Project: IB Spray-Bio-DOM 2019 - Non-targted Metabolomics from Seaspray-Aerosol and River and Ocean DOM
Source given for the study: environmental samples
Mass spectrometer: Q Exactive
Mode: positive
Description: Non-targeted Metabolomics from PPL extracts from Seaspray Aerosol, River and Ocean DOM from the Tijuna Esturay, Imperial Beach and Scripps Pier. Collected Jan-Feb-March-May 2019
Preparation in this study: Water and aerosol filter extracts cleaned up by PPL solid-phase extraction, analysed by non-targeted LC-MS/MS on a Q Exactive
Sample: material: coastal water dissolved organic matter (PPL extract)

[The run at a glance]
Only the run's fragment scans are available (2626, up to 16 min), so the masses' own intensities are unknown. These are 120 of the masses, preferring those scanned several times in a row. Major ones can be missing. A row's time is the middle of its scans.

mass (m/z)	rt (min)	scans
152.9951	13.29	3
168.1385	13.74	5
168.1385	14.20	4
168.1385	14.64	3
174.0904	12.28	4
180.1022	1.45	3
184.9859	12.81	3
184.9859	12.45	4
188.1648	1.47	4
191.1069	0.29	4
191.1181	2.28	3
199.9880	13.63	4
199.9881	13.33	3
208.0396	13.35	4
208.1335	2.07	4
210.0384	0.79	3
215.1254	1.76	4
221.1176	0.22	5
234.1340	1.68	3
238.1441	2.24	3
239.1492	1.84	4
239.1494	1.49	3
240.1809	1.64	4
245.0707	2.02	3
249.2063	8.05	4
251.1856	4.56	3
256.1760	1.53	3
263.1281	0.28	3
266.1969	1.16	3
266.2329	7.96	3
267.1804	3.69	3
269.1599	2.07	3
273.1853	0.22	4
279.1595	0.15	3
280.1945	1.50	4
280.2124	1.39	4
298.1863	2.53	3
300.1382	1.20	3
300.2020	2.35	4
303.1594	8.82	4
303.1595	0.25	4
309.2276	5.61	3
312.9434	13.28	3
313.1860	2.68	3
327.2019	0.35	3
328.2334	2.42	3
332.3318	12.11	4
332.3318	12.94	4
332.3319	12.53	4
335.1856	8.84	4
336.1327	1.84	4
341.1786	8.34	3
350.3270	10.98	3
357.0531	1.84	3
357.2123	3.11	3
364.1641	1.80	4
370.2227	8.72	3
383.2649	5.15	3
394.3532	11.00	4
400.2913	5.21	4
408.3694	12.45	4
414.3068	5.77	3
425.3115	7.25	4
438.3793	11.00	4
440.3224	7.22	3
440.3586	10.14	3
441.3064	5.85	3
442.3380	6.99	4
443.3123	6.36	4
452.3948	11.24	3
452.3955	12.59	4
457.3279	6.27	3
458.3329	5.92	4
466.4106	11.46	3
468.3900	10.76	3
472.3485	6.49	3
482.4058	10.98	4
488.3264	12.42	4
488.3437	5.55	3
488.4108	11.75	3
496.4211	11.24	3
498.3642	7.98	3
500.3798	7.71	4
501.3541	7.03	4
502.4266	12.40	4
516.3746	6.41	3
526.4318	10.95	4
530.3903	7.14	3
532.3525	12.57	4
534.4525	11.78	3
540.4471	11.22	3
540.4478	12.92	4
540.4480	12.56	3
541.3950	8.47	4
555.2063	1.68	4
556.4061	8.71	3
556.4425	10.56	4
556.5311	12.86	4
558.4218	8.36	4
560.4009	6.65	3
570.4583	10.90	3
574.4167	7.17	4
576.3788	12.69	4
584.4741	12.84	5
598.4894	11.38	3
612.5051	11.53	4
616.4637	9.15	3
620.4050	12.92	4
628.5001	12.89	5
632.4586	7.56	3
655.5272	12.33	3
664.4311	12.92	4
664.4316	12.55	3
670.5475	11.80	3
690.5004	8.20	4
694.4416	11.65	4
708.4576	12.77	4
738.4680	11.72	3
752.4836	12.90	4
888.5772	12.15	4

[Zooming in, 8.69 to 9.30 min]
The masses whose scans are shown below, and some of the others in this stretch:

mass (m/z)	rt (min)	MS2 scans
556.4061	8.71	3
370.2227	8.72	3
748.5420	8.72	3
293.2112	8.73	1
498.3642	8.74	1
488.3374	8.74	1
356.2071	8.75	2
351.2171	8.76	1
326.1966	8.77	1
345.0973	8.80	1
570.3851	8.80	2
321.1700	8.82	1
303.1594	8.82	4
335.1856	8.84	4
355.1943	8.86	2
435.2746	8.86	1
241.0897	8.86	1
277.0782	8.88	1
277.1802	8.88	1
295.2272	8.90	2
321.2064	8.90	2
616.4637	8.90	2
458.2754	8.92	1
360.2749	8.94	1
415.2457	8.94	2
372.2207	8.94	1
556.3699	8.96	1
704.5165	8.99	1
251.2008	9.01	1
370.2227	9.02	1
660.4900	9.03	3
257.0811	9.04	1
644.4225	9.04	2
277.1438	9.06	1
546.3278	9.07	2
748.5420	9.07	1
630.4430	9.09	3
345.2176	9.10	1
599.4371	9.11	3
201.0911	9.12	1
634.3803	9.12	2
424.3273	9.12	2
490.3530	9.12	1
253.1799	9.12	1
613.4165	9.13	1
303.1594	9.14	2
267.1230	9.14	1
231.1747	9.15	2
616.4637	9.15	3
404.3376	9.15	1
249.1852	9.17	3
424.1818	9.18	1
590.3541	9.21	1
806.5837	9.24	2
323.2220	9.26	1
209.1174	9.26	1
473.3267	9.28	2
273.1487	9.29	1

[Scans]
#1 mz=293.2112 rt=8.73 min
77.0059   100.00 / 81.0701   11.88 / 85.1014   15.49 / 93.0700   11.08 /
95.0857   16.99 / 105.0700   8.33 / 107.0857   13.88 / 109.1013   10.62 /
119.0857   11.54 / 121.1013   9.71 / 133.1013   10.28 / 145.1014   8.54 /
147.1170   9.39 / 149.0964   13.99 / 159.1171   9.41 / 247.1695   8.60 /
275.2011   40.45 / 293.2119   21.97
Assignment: Assigned ions: 275.2011 C18H27O2+, 95.0857 C7H11+, 85.1014 C6H13+. Ion formula C18H29O3+; adduct and structure open.

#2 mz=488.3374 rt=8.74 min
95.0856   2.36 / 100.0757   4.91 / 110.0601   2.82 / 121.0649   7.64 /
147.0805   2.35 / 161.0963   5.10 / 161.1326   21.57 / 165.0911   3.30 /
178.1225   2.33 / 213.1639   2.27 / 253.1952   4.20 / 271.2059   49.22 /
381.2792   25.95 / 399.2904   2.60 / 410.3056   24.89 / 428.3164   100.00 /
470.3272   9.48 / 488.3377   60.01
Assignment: Fragment formulas: 428.3164 C27H42NO3+, 271.2059 C19H27O+. Ion formula C29H46NO5+; adduct and structure open. Likely class: Steroids and steroid derivatives.

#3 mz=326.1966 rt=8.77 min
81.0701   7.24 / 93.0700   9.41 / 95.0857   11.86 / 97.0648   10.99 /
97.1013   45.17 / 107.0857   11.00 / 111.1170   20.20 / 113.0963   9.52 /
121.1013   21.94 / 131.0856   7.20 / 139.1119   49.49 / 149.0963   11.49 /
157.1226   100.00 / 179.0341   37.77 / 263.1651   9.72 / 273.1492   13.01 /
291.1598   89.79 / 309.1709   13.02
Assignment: Assigned product ions: 291.1598 C17H23O4+, 157.1226 C9H17O2+. Ion formula C17H28NO5+; adduct and structure open.

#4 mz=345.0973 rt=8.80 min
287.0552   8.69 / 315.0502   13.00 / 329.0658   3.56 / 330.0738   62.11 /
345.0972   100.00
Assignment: Fragments: 315.0502 C16H11O7+, 287.0552 C15H11O6+. Likely Pachypodol, COc1cc(O)c2c(=O)c(OC)c(-c3ccc(O)c(OC)c3)oc2c1 or a close isomer (C18H16O7, [M+H]+). Likely class: Flavonoids.
Ranked candidates for C18H16O7 [M+H]+: Pachypodol, COc1cc(O)c2c(=O)c(OC)c(-c3ccc(O)c(OC)c3)oc2c1: 25% | Ayanin, COc1cc(O)c2c(=O)c(OC)c(-c3ccc(OC)c(O)c3)oc2c1: 11% | none of these: 64%

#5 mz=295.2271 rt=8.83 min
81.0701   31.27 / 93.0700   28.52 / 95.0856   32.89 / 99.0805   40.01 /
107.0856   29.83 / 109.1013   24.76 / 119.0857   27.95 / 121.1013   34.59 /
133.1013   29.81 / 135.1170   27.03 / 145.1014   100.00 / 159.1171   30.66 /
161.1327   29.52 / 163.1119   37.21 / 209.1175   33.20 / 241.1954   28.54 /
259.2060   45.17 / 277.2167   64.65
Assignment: Fragment formulas: 277.2167 C18H29O2+, 259.2060 C18H27O+, 145.1014 C11H13+, 99.0805 C6H11O+. Level 3: related to FA 18:2;O, with -H2 (-2.0157 Da). Ion C18H31O3+, neutral C18H30O3. The scaffold is a hypothesis.

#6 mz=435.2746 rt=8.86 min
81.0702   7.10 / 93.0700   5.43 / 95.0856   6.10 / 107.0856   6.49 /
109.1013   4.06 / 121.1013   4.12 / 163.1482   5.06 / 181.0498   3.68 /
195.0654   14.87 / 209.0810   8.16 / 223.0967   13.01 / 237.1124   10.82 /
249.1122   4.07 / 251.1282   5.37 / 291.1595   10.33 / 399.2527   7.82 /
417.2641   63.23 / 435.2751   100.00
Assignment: Assigned ions: 417.2641 C25H37O5+, 237.1124 C13H17O4+, 223.0967 C12H15O4+, 195.0654 C10H11O4+. Ion formula C25H39O6+; adduct and structure open.

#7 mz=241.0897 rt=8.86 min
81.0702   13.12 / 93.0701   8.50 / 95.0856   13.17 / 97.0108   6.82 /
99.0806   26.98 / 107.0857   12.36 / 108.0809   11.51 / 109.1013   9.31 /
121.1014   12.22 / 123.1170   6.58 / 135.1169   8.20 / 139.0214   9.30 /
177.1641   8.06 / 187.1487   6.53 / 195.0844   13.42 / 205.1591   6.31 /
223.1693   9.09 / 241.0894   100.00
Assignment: Assigned ions: 195.0844 C11H15OS+, 99.0806 C6H11O+. Ion formula probably C12H17O3S+.

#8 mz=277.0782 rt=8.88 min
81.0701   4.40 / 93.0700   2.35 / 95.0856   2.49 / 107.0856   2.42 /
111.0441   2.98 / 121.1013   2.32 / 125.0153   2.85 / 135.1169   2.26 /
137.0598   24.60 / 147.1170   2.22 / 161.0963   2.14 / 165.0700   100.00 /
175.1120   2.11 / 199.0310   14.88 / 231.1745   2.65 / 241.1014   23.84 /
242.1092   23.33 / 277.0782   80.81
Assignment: Fragment formulas: 241.1014 C19H13+, 165.0700 C13H9+. Ion formula C19H14Cl+; adduct and structure open.

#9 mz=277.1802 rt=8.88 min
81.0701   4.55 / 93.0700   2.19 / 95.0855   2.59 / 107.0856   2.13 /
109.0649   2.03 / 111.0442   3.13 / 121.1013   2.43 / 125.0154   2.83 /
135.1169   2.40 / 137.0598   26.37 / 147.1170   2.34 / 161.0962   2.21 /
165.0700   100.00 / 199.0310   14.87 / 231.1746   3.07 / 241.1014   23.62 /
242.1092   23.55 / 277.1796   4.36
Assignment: Fragment formulas: 137.0598 C8H9O2+, 81.0701 C6H9+. Ion formula probably C17H25O3+. Some main peaks are unassigned, so the spectrum may be mixed.

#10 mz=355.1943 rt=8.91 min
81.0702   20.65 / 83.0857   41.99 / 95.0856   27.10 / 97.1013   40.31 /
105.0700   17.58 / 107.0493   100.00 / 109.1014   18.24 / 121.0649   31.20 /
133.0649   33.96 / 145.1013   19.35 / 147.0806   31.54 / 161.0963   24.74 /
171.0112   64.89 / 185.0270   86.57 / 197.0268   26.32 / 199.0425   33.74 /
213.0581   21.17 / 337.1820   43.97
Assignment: Peaks explained: 185.0270 C8H9O3S+, 171.0112 C7H7O3S+, 133.0649 C9H9O+, 107.0493 C7H7O+, 97.1013 C7H13+, 83.0857 C6H11+. Ion formula probably C19H31O4S+.

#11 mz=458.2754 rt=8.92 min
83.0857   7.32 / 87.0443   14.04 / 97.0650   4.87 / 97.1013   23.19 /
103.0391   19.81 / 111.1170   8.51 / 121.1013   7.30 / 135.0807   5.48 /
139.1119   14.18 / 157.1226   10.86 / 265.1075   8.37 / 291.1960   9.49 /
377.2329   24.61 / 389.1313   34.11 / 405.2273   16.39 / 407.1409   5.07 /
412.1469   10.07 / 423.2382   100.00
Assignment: Assigned ions: 423.2382 C23H35O7+, 377.2329 C22H33O5+, 97.1013 C7H13+. Ion C23H40NO8+, likely [M+NH4]+ of C23H36O8; structure open.

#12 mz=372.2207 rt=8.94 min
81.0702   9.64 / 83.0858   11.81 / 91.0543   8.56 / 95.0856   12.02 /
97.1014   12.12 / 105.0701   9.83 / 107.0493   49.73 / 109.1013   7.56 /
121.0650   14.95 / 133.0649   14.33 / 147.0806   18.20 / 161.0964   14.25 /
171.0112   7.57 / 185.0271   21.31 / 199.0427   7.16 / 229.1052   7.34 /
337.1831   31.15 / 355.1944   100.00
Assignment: Peaks explained: 355.1944 C19H31O4S+, 337.1831 C19H29O3S+, 185.0271 C8H9O3S+, 147.0806 C10H11O+, 121.0650 C8H9O+, 107.0493 C7H7O+. Ion formula C19H34NO4S+; adduct and structure open.

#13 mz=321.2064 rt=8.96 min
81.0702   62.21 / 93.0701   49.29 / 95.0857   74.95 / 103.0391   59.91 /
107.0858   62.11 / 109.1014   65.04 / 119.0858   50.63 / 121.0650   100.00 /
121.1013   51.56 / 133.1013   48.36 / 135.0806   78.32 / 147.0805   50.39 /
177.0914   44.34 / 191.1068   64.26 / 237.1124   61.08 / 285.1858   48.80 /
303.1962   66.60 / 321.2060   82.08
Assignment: Ion formula C19H29O4+; adduct and structure open. A better scan would help confirm this.

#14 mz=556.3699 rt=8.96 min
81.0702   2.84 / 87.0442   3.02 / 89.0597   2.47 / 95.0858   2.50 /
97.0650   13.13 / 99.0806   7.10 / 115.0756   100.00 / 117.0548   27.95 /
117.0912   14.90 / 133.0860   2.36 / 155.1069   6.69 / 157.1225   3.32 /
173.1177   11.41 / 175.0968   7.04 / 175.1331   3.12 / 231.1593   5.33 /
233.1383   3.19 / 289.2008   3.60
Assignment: Peaks explained: 117.0548 C5H9O3+, 115.0756 C6H11O2+. Ion C26H54NO11+, likely [M+NH4]+ of C26H50O11; structure open.

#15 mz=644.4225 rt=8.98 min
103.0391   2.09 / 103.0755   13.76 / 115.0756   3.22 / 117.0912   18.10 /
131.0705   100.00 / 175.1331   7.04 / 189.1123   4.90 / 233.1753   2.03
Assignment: Peaks explained: 131.0705 C6H11O3+, 117.0912 C6H13O2+. Ion C30H62NO13+, likely [M+NH4]+ of C30H58O13; structure open. Likely class: Carboxylic acids and derivatives.

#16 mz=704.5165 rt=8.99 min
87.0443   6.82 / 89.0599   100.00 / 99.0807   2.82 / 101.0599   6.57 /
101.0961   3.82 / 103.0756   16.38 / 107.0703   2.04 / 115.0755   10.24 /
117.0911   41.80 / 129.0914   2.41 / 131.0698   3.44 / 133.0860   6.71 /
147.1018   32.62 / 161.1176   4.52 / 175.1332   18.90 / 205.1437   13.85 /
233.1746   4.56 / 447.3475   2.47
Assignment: Peaks explained: 147.1018 C7H15O3+, 117.0911 C6H13O2+, 89.0599 C4H9O2+. Tentatively CCCCCCCCCCOCCOCCOCCOCCOCCOCCOCCOCCOCCOCCOCCOCCO or a related isomer (C34H70O13, [M+NH4]+). Likely class: Organooxygen compounds.

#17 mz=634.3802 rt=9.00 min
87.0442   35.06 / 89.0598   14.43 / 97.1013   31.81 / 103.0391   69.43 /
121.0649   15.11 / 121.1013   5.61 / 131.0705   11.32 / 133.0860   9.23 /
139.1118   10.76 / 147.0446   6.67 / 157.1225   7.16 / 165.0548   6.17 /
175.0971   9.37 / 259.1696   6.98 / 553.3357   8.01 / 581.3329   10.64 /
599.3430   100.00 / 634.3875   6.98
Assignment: Fragment formulas: 599.3430 C31H51O11+, 121.0649 C8H9O+, 103.0391 C4H7O3+, 97.1013 C7H13+, 89.0598 C4H9O2+, 87.0442 C4H7O2+. Ion C31H56NO12+, likely [M+NH4]+ of C31H52O12; structure open.

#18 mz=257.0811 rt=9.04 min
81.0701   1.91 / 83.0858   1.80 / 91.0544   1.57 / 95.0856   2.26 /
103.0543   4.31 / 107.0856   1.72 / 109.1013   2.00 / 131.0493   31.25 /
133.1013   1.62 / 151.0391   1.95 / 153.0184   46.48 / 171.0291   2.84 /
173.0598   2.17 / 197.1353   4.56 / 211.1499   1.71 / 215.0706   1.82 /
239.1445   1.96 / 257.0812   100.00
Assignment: Fragment formulas: 153.0184 C7H5O4+, 131.0493 C9H7O+, 103.0543 C8H7+. C15H12O4, [M+H]+: Pinocembrin or an isomer (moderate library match). O=C1CC(c2ccccc2)Oc2cc(O)cc(O)c21. Compound class: Phenylpropanoids and polyketides > Flavonoids.

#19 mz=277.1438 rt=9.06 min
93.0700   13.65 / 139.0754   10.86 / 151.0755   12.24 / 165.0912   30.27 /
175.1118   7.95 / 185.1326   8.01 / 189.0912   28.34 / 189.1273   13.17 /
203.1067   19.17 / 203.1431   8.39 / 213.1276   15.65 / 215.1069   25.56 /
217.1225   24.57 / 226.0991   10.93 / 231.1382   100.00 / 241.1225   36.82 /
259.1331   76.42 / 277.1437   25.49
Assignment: Peaks explained: 259.1331 C16H19O3+, 241.1225 C16H17O2+, 231.1382 C15H19O2+, 217.1225 C14H17O2+, 203.1067 C13H15O2+, 189.0912 C12H13O2+. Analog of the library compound (CC(C(=O)O)=C1CCC2(C)CCC(=O)C(C)C2C1=O); mass difference +12.0000, +C. That gives C16H20O4 ([M+H]+). The formula is firmer than the structure.

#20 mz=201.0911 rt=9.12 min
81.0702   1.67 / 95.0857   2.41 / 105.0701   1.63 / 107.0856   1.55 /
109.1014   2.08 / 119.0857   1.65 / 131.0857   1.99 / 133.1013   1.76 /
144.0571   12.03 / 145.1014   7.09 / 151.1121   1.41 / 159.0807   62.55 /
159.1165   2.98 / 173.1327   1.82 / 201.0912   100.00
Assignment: Peaks explained: 159.0807 C11H11O+, 145.1014 C11H13+. Ion formula C13H13O2+; adduct and structure open. Likely class: Naphthalenes.

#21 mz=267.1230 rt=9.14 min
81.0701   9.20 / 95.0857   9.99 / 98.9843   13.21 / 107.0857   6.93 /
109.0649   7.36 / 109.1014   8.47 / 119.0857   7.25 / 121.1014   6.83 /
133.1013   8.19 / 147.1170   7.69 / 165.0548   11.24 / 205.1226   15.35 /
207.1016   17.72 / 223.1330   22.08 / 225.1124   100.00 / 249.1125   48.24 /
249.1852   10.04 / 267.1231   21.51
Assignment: Fragments: 249.1125 C14H17O4+, 225.1124 C12H17O4+. Ion formula C14H19O5+; adduct and structure open.

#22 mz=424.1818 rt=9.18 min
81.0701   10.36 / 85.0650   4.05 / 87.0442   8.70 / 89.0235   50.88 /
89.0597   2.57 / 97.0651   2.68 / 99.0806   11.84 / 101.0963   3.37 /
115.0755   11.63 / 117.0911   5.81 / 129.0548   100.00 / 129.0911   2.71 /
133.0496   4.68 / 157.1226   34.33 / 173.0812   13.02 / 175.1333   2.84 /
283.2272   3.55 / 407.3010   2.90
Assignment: Fragments: 173.0812 C8H13O4+, 157.1226 C9H17O2+, 129.0548 C6H9O3+, 89.0235 C3H5O3+. Ion C17H30NO11+, likely [M+NH4]+ of C17H26O11; structure open. Likely class: Carboxylic acids and derivatives.
Ranked candidates for C17H26O11 [M+NH4]+: C=CCOC(=O)OCCOCCOC(=O)OCCOCCOC(=O)OCC=C (in silico): 14% | none of these: 86%

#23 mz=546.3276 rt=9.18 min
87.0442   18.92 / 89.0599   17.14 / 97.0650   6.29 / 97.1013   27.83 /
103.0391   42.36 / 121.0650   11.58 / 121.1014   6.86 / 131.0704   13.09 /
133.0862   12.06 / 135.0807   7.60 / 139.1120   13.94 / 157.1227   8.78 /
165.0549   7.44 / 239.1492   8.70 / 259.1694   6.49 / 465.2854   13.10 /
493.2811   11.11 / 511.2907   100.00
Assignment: Fragment formulas: 511.2907 C27H43O9+, 139.1120 C9H15O+, 103.0391 C4H7O3+, 97.1013 C7H13+, 89.0599 C4H9O2+, 87.0442 C4H7O2+. Ion C27H48NO10+, likely [M+NH4]+ of C27H44O10; structure open.

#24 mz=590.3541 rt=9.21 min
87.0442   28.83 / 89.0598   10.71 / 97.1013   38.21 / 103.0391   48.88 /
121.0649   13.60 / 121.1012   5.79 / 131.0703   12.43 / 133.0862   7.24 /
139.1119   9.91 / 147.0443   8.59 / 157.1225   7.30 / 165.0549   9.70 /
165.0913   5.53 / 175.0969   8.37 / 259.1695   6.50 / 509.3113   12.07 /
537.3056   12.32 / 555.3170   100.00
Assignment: Fragments: 555.3170 C29H47O10+, 103.0391 C4H7O3+, 97.1013 C7H13+. Ion C29H52NO11+, likely [M+NH4]+ of C29H48O11; structure open.

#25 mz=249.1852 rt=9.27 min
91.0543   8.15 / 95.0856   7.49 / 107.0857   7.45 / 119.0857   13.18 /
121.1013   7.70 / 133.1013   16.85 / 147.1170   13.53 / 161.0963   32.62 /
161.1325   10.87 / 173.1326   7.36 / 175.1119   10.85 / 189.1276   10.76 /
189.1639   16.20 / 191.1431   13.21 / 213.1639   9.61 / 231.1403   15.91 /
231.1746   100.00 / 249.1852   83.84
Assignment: Fragments: 231.1746 C16H23O+, 161.0963 C11H13O+, 133.1013 C10H13+. Ion formula C16H25O2+; adduct and structure open.

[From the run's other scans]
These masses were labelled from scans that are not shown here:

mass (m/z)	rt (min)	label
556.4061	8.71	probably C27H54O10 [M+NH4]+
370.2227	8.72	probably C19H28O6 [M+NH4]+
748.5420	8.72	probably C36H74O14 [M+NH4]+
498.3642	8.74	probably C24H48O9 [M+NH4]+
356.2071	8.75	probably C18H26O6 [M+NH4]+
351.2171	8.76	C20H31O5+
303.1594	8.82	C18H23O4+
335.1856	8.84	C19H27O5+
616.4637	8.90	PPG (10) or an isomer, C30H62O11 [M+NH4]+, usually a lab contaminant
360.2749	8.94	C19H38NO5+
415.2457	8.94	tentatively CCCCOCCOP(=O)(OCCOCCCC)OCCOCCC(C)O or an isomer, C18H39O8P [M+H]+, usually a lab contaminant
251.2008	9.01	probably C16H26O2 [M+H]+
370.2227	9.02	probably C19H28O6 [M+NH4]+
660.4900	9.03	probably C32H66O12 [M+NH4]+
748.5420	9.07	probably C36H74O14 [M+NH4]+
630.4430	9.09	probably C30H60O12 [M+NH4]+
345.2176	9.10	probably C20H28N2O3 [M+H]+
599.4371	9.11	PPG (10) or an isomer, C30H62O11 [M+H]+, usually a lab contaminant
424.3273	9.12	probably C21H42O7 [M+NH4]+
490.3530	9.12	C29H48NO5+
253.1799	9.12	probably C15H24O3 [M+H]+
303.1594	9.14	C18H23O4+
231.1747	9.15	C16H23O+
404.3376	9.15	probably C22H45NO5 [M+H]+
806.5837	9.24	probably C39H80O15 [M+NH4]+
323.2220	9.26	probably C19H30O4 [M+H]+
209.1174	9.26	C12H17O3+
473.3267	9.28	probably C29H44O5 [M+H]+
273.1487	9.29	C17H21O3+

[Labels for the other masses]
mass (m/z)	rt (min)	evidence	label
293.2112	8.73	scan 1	C18H29O3+
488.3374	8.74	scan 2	C29H46NO5+
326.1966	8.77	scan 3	C17H28NO5+
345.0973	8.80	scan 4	likely Pachypodol or an isomer, C18H16O7 [M+H]+
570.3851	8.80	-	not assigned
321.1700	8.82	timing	probably [M+H-H2O]+ of the molecule that gives 356.2071 (C18H26O6)
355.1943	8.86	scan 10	tentatively C19H31O4S+
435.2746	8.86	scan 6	C25H39O6+
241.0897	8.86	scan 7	tentatively C12H17O3S+
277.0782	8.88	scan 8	C19H14Cl+
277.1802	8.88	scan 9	tentatively C17H25O3+ (the spectrum may be mixed)
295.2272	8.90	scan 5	C18H31O3+
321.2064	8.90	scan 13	probably C19H29O4+
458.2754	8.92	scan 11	probably C23H36O8 [M+NH4]+
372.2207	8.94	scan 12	C19H34NO4S+
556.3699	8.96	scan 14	probably C26H50O11 [M+NH4]+
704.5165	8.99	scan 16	tentatively CCCCCCCCCCOCCOCCOCCOCCOCCOCCOCCOCCOCCOCCOCCOCCO or an isomer, C34H70O13 [M+NH4]+, usually a lab contaminant
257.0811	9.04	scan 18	tentatively Pinocembrin or an isomer, C15H12O4 [M+H]+
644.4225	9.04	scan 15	probably C30H58O13 [M+NH4]+
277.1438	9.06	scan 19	probably C16H20O4 [M+H]+
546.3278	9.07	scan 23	probably C27H44O10 [M+NH4]+
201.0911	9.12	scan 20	C13H13O2+
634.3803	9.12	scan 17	probably C31H52O12 [M+NH4]+
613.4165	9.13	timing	probably [M+H]+ of the molecule that gives 630.4430 (C30H60O12)
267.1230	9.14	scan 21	C14H19O5+
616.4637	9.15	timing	probably [M+NH4]+ of the molecule that gives 599.4371 (PPG (10) or an isomer), usually a lab contaminant
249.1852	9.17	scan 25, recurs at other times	C16H25O2+ (perhaps background, or a peak's tail)
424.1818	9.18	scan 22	probably C17H26O11 [M+NH4]+
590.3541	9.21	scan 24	probably C29H48O11 [M+NH4]+

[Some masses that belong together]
- At 8.75 min, 2 masses probably come from one molecule, C18H26O6: 356.2071 [M+NH4]+ and 321.1700 [M+H-H2O]+.
- At 9.09 min, 2 masses probably come from one molecule, C30H60O12: 630.4430 [M+NH4]+ and 613.4165 [M+H]+.
- At 9.11 min, 2 masses probably come from one molecule, PPG (10) or an isomer (C30H62O11), usually a lab contaminant: 599.4371 [M+H]+ and 616.4637 [M+NH4]+.